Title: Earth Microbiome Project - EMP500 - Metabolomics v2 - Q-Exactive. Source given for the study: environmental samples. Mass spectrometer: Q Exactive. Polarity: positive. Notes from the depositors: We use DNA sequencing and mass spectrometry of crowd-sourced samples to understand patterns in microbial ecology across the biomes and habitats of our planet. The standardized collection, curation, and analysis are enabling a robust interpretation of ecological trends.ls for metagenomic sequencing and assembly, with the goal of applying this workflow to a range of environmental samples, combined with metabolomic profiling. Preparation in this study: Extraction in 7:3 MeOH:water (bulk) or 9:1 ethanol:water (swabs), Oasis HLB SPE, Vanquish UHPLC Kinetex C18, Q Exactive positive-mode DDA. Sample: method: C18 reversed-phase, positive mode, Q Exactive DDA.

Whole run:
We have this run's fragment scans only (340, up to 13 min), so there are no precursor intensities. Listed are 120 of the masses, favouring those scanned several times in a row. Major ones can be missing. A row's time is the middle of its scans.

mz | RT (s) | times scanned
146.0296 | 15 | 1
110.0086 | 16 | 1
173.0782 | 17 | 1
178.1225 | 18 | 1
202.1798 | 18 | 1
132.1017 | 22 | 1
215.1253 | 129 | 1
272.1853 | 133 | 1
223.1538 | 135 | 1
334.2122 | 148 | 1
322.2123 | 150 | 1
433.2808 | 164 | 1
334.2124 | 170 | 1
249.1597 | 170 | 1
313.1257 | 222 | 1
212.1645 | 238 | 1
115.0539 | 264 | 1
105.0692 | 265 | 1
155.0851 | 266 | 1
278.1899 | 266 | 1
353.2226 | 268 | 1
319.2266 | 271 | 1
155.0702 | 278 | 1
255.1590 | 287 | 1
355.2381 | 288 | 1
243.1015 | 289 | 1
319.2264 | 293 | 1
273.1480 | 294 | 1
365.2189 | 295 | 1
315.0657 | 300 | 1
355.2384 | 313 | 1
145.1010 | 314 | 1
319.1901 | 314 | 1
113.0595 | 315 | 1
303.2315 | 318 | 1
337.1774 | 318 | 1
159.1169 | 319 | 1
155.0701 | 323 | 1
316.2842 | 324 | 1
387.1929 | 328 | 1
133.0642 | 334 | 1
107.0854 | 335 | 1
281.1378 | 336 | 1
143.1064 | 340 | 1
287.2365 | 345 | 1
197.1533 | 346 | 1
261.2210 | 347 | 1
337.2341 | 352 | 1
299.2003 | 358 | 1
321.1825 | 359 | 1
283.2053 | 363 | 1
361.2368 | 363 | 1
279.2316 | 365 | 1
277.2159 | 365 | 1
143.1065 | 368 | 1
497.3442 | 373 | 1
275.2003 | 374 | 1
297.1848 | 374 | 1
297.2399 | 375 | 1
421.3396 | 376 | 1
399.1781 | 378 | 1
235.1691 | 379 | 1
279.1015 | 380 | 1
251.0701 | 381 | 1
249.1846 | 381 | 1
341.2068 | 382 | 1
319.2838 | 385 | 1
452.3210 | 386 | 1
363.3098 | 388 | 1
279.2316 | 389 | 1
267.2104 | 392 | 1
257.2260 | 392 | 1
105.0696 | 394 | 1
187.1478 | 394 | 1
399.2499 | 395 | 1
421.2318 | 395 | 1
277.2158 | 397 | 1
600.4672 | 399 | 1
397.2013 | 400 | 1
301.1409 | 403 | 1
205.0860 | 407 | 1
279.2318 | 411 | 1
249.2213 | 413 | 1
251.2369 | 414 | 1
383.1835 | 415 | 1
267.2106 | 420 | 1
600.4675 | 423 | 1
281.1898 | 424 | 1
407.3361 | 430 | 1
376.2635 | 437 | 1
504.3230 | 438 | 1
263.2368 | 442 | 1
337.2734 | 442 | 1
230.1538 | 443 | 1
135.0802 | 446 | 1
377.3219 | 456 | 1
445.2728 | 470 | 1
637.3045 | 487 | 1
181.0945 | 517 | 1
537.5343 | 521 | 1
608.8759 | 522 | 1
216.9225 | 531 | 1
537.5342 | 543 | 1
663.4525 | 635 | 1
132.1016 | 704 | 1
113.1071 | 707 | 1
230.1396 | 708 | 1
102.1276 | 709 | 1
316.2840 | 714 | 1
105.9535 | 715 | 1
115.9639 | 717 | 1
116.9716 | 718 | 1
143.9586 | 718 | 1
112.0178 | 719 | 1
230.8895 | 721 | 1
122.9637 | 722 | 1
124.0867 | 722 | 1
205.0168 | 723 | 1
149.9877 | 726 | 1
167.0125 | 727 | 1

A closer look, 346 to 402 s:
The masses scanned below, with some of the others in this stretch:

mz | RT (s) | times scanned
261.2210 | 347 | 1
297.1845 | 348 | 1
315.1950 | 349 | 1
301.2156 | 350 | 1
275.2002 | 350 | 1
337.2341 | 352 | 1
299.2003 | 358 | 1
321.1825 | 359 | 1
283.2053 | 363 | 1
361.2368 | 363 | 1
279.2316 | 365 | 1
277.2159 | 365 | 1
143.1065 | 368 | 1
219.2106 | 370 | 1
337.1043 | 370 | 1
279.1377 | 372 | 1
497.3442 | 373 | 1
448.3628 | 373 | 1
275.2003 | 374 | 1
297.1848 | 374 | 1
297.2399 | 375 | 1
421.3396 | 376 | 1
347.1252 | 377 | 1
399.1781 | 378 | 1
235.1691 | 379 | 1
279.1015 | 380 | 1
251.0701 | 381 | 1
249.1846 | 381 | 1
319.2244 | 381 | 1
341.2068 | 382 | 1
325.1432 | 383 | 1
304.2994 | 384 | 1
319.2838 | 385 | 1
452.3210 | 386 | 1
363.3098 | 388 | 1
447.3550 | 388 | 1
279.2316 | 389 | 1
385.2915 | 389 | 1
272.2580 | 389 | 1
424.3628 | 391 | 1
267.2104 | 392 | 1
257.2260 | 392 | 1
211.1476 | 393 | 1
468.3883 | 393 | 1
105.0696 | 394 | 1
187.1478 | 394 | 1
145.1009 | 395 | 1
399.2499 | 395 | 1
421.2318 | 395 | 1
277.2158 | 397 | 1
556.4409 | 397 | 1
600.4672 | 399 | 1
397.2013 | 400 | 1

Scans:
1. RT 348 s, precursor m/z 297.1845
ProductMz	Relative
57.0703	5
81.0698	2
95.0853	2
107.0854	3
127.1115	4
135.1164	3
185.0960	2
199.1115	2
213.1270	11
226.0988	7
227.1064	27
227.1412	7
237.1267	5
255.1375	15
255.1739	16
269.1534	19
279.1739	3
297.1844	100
The ion is C20H25O2+. Estimated probability 1.00.

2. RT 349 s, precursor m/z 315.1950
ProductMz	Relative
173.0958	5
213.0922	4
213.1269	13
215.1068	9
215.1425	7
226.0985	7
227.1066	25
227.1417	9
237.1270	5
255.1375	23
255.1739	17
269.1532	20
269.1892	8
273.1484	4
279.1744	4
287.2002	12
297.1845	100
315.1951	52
Fragment formulas: 297.1845 C20H25O2+, 227.1066 C15H15O2+. The ion is C20H27O3+. Estimated probability 1.00.

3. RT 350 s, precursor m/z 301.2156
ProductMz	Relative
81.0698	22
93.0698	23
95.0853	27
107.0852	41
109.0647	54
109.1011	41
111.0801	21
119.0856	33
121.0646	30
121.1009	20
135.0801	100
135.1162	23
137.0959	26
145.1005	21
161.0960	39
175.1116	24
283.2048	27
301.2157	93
The ion is C20H29O2+. Estimated probability 1.00.
Chance of each structure for C20H28O2 [M+H]+: CC1=Cc2occ(C)c2CCC(C)=CCCC(C)C(=O)CC1 0.07; Cyathin T, CC1=CC(=O)C2(C)CCC3(C)CC(=O)C(C(C)C)=C3C2CC1 0.05; hypoestenone, CC1=CCC2C(C(C)C)CC(=O)C2(C)CC2=C(C)C(=O)CC12 0.03; other 0.85

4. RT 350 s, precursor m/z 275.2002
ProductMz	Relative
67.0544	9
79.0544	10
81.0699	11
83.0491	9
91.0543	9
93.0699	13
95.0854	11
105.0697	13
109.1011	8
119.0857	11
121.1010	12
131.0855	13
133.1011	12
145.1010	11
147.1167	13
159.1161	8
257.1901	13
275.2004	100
The ion is C18H27O2+. Estimated probability 1.00.

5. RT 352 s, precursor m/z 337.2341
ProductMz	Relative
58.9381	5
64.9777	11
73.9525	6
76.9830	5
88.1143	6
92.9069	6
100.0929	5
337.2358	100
The ion is C18H34NaO4+. This scan alone may not settle the call.

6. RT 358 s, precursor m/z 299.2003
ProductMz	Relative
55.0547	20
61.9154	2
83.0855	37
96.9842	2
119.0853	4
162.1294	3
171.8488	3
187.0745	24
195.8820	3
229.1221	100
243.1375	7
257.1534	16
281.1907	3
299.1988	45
Losses from the precursor: C3H6 to 257.1534. Fragment formulas: 229.1221 C15H17O2+, 187.0745 C12H11O2+, 83.0855 C6H11+, 55.0547 C4H7+. Ion C20H27O2+, likely [M+H]+ of C20H26O2; structure open. Estimated probability 0.71.
Chance of each structure for C20H26O2 [M+H]+: CC(C)=CCCc1c(C)ccc2cc(C(C)C)c(O)c(O)c12 0.21; Cc1ccc2cc(C(C)C)c(O)c3c2c1CCCC(C)(C)O3 0.18; Cc1c2c(cc3cc(C(C)C)c(O)c(O)c13)C(C)(C)CCC2 0.07; CC(C)c1cc2c(c3c1OCO3)C1(C)CCCC(C)(C)C1=C2 0.05; CC(C)c1c(O)ccc2c1C(=O)C=C1C(C)(C)CCCC12C 0.04; other 0.45

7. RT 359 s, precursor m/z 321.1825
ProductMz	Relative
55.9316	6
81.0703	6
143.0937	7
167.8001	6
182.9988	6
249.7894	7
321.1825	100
Elutes with scan 6, and together they fit one molecule, C20H26O2, as [M+H]+ there and [M+Na]+ here. So this ion is probably C20H26NaO2+.

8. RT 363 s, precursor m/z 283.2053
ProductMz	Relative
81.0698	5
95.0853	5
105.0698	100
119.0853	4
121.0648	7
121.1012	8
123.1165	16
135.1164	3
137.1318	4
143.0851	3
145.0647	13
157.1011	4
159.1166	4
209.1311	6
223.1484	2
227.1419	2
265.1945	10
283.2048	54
The ion is C20H27O+. Estimated probability 1.00.

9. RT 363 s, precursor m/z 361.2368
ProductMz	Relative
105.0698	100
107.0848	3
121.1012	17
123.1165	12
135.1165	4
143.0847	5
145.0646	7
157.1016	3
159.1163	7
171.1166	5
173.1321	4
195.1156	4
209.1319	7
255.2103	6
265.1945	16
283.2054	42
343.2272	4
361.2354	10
The ion is C22H33O4+. Estimated probability 1.00. Class: Prenol lipids.

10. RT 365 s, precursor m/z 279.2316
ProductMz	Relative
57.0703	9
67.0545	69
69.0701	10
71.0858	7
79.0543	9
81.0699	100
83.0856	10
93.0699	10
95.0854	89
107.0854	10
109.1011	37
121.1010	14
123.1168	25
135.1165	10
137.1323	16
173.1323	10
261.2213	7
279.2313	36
Fragments: 95.0854 C7H11+, 81.0699 C6H9+. The ion is C18H31O2+. Estimated probability 1.00.

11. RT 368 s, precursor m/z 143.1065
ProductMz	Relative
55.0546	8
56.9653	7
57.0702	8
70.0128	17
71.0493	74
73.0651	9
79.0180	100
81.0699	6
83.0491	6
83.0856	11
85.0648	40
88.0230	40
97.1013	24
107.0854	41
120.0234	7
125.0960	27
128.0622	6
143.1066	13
Losses from the precursor: H2O to 125.0960, 2 H2O to 107.0854, CH2O2 to 97.1013, C2H4O2 to 83.0856. Ion C8H15O2+, likely [M+H]+ of C8H14O2; structure open. Estimated probability 0.84.

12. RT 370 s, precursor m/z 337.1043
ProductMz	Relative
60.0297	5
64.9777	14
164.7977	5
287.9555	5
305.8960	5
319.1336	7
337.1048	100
Ion formula probably C18H18NaO5+. This scan alone may not settle the call.

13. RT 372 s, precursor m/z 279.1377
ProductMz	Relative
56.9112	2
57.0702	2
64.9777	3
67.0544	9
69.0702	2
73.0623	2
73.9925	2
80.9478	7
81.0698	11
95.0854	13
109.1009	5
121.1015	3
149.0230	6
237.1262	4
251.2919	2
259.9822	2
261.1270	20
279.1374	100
Losses from the precursor: H2O to 261.1270, C2H2O to 237.1262. Fragment formulas: 261.1270 C19H17O+, 95.0854 C7H11+, 81.0698 C6H9+, 67.0544 C5H7+. Ion formula probably C19H19O2+. Estimated probability 0.74.

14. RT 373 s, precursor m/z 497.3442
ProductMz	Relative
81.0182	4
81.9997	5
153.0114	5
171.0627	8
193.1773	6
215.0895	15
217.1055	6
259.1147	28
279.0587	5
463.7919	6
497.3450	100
Ion formula probably C26H50NaO7+. Estimated probability 0.64.

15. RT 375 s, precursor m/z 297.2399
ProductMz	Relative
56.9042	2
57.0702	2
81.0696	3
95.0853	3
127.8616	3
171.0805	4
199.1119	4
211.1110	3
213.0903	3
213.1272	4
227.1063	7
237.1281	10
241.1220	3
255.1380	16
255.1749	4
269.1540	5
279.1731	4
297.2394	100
Small ions: 95.0853 C7H11+, 81.0696 C6H9+, 57.0702 C4H9+. No confident formula. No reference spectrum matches.

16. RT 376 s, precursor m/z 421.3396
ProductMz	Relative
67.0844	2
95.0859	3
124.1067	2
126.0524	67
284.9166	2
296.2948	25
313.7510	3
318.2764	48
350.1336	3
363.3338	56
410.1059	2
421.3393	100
[M+Na]+ of C23H46N2O3; probably pendecamaine, CCCCCCCCCCCCCCCC(=O)NCCC[N+](C)(C)CC(=O)[O-] or a near isomer. Estimated probability 0.78.

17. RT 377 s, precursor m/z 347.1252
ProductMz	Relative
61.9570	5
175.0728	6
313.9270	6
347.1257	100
Ion formula probably C20H20NaO4+.

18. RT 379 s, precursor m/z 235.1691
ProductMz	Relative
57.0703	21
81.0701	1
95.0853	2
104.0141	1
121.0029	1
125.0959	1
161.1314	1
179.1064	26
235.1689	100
Losses from the precursor: C4H8 to 179.1064. Likely 3,5-Ditert-butyl-4-hydroxybenzaldehyde, CC(C)(C)c1cc(C=O)cc(C(C)(C)C)c1O (C15H22O2, [M+H]+). Estimated probability 0.87.
Chance of each structure for C15H22O2 [M+H]+: 3,5-Ditert-butyl-4-hydroxybenzaldehyde, CC(C)(C)c1cc(C=O)cc(C(C)(C)C)c1O 0.87; 3,5-Di-tert-butylsalicylaldehyde, CC(C)(C)c1cc(C=O)c(O)c(C(C)(C)C)c1 0.06; other 0.07

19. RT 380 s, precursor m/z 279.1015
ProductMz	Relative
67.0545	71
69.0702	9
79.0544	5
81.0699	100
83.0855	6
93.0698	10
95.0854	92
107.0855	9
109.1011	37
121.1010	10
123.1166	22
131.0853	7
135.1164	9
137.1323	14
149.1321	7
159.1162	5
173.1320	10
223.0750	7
Ion formula probably C18H15O3+.

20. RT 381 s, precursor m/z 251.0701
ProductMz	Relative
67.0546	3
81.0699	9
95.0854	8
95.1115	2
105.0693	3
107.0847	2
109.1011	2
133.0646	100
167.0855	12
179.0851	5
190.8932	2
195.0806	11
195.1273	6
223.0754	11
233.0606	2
Losses from the precursor: CO to 223.0754. The ion is C16H11O3+.

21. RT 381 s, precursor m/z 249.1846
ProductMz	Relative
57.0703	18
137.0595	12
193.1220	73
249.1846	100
Losses from the precursor: C4H8 to 193.1220. Assigned ions: 193.1220 C12H17O2+, 137.0595 C8H9O2+, 57.0703 C4H9+. Likely 3',5'-Bis(tert-butyl)-4'-hydroxyacetophenone, CC(=O)c1cc(C(C)(C)C)c(O)c(C(C)(C)C)c1 (C16H24O2, [M+H]+). Estimated probability 0.76.
Chance of each structure for C16H24O2 [M+H]+: 3',5'-Bis(tert-butyl)-4'-hydroxyacetophenone, CC(=O)c1cc(C(C)(C)C)c(O)c(C(C)(C)C)c1 0.76; 1-(3,5-ditert-butyl-2-hydroxyphenyl)ethanone, CC(=O)c1cc(C(C)(C)C)cc(C(C)(C)C)c1O 0.03; 7-tert-butyl-2,2,8-trimethyl-3,4-dihydrochromen-6-ol, Cc1c2c(cc(O)c1C(C)(C)C)CCC(C)(C)O2 0.03; other 0.18

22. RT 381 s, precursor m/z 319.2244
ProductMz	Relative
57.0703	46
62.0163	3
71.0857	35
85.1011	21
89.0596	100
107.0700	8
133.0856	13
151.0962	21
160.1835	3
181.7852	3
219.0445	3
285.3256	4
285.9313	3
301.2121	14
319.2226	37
A weak lead: FA 18:2;O, C18H32O3, [M+Na]+. This scan alone may not settle the call. Estimated probability 0.68.

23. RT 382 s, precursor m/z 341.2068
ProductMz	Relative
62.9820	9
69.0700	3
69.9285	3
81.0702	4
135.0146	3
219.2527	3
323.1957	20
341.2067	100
Appears at about the same time as scan 22, and together they fit one molecule, C18H32O3, as [M+Na]+ there and [M+2Na-H]+ here. Going by this scan only: Losses from the precursor: H2O to 323.1957. Small ions: 81.0702 C6H9+, 69.0700 C5H9+. No confident formula. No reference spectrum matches.

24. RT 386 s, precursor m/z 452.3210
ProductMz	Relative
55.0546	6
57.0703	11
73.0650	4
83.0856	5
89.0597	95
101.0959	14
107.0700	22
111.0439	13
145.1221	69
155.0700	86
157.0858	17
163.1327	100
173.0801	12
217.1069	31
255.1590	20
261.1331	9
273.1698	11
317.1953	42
Likely Bis[2-(2-butoxyethoxy)ethyl] hexandioate, CCCCOCCOCCOC(=O)CCCCC(=O)OCCOCCOCCCC (C22H42O8, [M+NH4]+). Estimated probability 0.71.
Chance of each structure for C22H42O8 [M+NH4]+: Bis[2-(2-butoxyethoxy)ethyl] hexandioate, CCCCOCCOCCOC(=O)CCCCC(=O)OCCOCCOCCCC 0.71; bis[2-(2-butoxyethoxy)ethyl] 2-propylpropanedioate, CCCCOCCOCCOC(=O)C(CCC)C(=O)OCCOCCOCCCC 0.03; other 0.26

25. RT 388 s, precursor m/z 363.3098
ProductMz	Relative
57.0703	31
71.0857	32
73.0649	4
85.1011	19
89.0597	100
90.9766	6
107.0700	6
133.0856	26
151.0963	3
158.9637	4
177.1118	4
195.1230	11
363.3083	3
Level 3: C20H42O5 | [M+H]+ | 3,6,9,12-Tetraoxatetracosan-1-ol or isomer | CCCCCCCCCCCCOCCOCCOCCOCCO Chain isomers are possible.

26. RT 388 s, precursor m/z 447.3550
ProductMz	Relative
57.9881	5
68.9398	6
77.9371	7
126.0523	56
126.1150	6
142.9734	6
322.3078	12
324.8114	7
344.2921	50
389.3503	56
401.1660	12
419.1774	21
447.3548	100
Fragment formulas: 389.3503 C23H46N2NaO+, 344.2921 C21H39NNaO+, 322.3078 C19H41NNaO+, 126.0523 C4H9NNaO2+. Tentatively CCCCCCCCC=CCCCCCCCC(=O)NCCC[N+](C)(C)CC(=O)[O-] or a related isomer (C25H48N2O3, [M+Na]+). Estimated probability 0.50.

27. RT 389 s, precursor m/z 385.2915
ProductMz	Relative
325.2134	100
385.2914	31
Elutes with scan 25, and together they fit one molecule, C20H42O5, as [M+H]+ there and [M+Na]+ here. So this ion is probably C20H42NaO5+.

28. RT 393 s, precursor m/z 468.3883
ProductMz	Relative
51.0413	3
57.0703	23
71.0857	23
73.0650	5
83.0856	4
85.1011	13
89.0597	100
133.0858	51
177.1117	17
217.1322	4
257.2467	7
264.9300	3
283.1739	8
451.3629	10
Tentatively Hexaethylene glycol monododecyl ether, CCCCCCCCCCCCOCCOCCOCCOCCOCCOCCO or a related isomer (C24H50O7, [M+NH4]+). Estimated probability 0.56. Class: Organooxygen compounds.

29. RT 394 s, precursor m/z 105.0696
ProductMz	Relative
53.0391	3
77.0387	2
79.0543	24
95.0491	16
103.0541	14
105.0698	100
The ion is C8H9+.

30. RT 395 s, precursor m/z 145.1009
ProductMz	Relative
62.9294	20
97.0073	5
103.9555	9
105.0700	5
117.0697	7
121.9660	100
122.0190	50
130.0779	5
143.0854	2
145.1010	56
The ion is C11H13+. This scan alone may not settle the call. Some main peaks are unassigned, so the spectrum may be mixed.

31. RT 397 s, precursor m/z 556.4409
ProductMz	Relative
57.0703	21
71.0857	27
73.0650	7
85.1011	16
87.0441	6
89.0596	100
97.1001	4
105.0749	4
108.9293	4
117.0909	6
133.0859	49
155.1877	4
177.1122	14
[M+NH4]+ of C28H58O9; probably Octaethylene glycol monododecyl ether, CCCCCCCCCCCCOCCOCCOCCOCCOCCOCCOCCOCCO or a near isomer. Estimated probability 0.74. Class: Organooxygen compounds.

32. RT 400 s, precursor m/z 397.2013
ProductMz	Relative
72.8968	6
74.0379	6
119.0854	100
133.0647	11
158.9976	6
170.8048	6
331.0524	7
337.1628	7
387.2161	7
Small ions: 119.0854 C9H11+. Tentative formulas, best first: C24H29O5+ 0.17. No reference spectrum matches.

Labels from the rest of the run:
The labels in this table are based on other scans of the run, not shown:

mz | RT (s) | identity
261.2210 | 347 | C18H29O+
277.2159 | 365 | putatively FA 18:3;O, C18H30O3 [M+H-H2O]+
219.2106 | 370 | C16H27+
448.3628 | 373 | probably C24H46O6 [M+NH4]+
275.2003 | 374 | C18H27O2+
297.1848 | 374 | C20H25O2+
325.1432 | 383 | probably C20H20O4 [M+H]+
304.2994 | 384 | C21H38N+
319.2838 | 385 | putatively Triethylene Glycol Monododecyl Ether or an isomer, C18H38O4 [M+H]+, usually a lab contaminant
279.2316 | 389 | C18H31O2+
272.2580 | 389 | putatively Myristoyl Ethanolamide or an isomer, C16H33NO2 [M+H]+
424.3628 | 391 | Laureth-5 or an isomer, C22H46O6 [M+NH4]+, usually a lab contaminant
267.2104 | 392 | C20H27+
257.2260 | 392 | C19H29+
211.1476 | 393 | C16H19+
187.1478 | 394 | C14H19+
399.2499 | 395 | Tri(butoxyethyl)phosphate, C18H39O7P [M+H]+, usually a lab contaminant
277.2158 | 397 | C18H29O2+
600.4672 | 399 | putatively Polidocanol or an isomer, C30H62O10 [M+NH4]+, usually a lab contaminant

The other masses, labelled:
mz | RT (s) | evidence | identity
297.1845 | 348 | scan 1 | C20H25O2+
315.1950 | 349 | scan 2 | C20H27O3+
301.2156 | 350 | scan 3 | C20H29O2+
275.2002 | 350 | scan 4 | C18H27O2+
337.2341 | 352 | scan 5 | probably C18H34NaO4+
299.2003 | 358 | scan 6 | probably C20H26O2 [M+H]+
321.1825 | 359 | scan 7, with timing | probably [M+Na]+ of the molecule that gives 299.2003 (C20H26O2)
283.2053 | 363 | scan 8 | C20H27O+
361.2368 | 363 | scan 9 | C22H33O4+
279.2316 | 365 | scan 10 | C18H31O2+
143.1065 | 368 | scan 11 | probably C8H14O2 [M+H]+
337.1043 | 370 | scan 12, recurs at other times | tentatively C18H18NaO5+ (perhaps background, or a peak's tail)
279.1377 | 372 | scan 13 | tentatively C19H19O2+
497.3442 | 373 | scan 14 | tentatively C26H50NaO7+
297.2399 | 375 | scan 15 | unknown
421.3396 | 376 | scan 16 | likely pendecamaine or an isomer, C23H46N2O3 [M+Na]+, usually a lab contaminant
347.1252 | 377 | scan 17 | tentatively C20H20NaO4+
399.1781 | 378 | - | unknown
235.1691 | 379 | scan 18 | likely 3,5-Ditert-butyl-4-hydroxybenzaldehyde, C15H22O2 [M+H]+, usually a lab contaminant
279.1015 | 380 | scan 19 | tentatively C18H15O3+
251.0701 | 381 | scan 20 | probably C16H11O3+
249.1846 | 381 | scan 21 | likely 3',5'-Bis(tert-butyl)-4'-hydroxyacetophenone, C16H24O2 [M+H]+, usually a lab contaminant
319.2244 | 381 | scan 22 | tentatively FA 18:2;O, C18H32O3 [M+Na]+
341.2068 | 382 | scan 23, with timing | probably [M+2Na-H]+ of the molecule that gives 319.2244 (tentatively FA 18:2;O)
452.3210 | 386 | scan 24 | likely Bis[2-(2-butoxyethoxy)ethyl] hexandioate, C22H42O8 [M+NH4]+, usually a lab contaminant
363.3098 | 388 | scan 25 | tentatively 3,6,9,12-Tetraoxatetracosan-1-ol or an isomer, C20H42O5 [M+H]+, usually a lab contaminant
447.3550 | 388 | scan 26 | tentatively CCCCCCCCC=CCCCCCCCC(=O)NCCC[N+](C)(C)CC(=O)[O-] or an isomer, C25H48N2O3 [M+Na]+, usually a lab contaminant
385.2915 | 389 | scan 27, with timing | probably [M+Na]+ of the molecule that gives 363.3098 (tentatively 3,6,9,12-Tetraoxatetracosan-1-ol or an isomer), usually a lab contaminant
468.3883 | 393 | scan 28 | tentatively Hexaethylene glycol monododecyl ether or an isomer, C24H50O7 [M+NH4]+, usually a lab contaminant
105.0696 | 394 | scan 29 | probably C8H9+
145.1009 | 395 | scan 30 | probably C11H13+ (the spectrum may be mixed)
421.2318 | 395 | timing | probably [M+Na]+ of the molecule that gives 399.2499 (Tri(butoxyethyl)phosphate), usually a lab contaminant
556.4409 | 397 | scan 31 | likely Octaethylene glycol monododecyl ether or an isomer, C28H58O9 [M+NH4]+, usually a lab contaminant
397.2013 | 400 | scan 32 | unknown

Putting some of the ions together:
- At 358 s, 2 masses probably come from one molecule, C20H26O2: 299.2003 [M+H]+ and 321.1825 [M+Na]+.
- At 381 s, 2 masses probably come from one molecule, tentatively FA 18:2;O (C18H32O3): 319.2244 [M+Na]+ and 341.2068 [M+2Na-H]+.
- At 388 s, 2 masses probably come from one molecule, tentatively 3,6,9,12-Tetraoxatetracosan-1-ol or an isomer (C20H42O5), usually a lab contaminant: 363.3098 [M+H]+ and 385.2915 [M+Na]+.
- At 395 s, 2 masses probably come from one molecule, Tri(butoxyethyl)phosphate (C18H39O7P), usually a lab contaminant: 399.2499 [M+H]+ and 421.2318 [M+Na]+.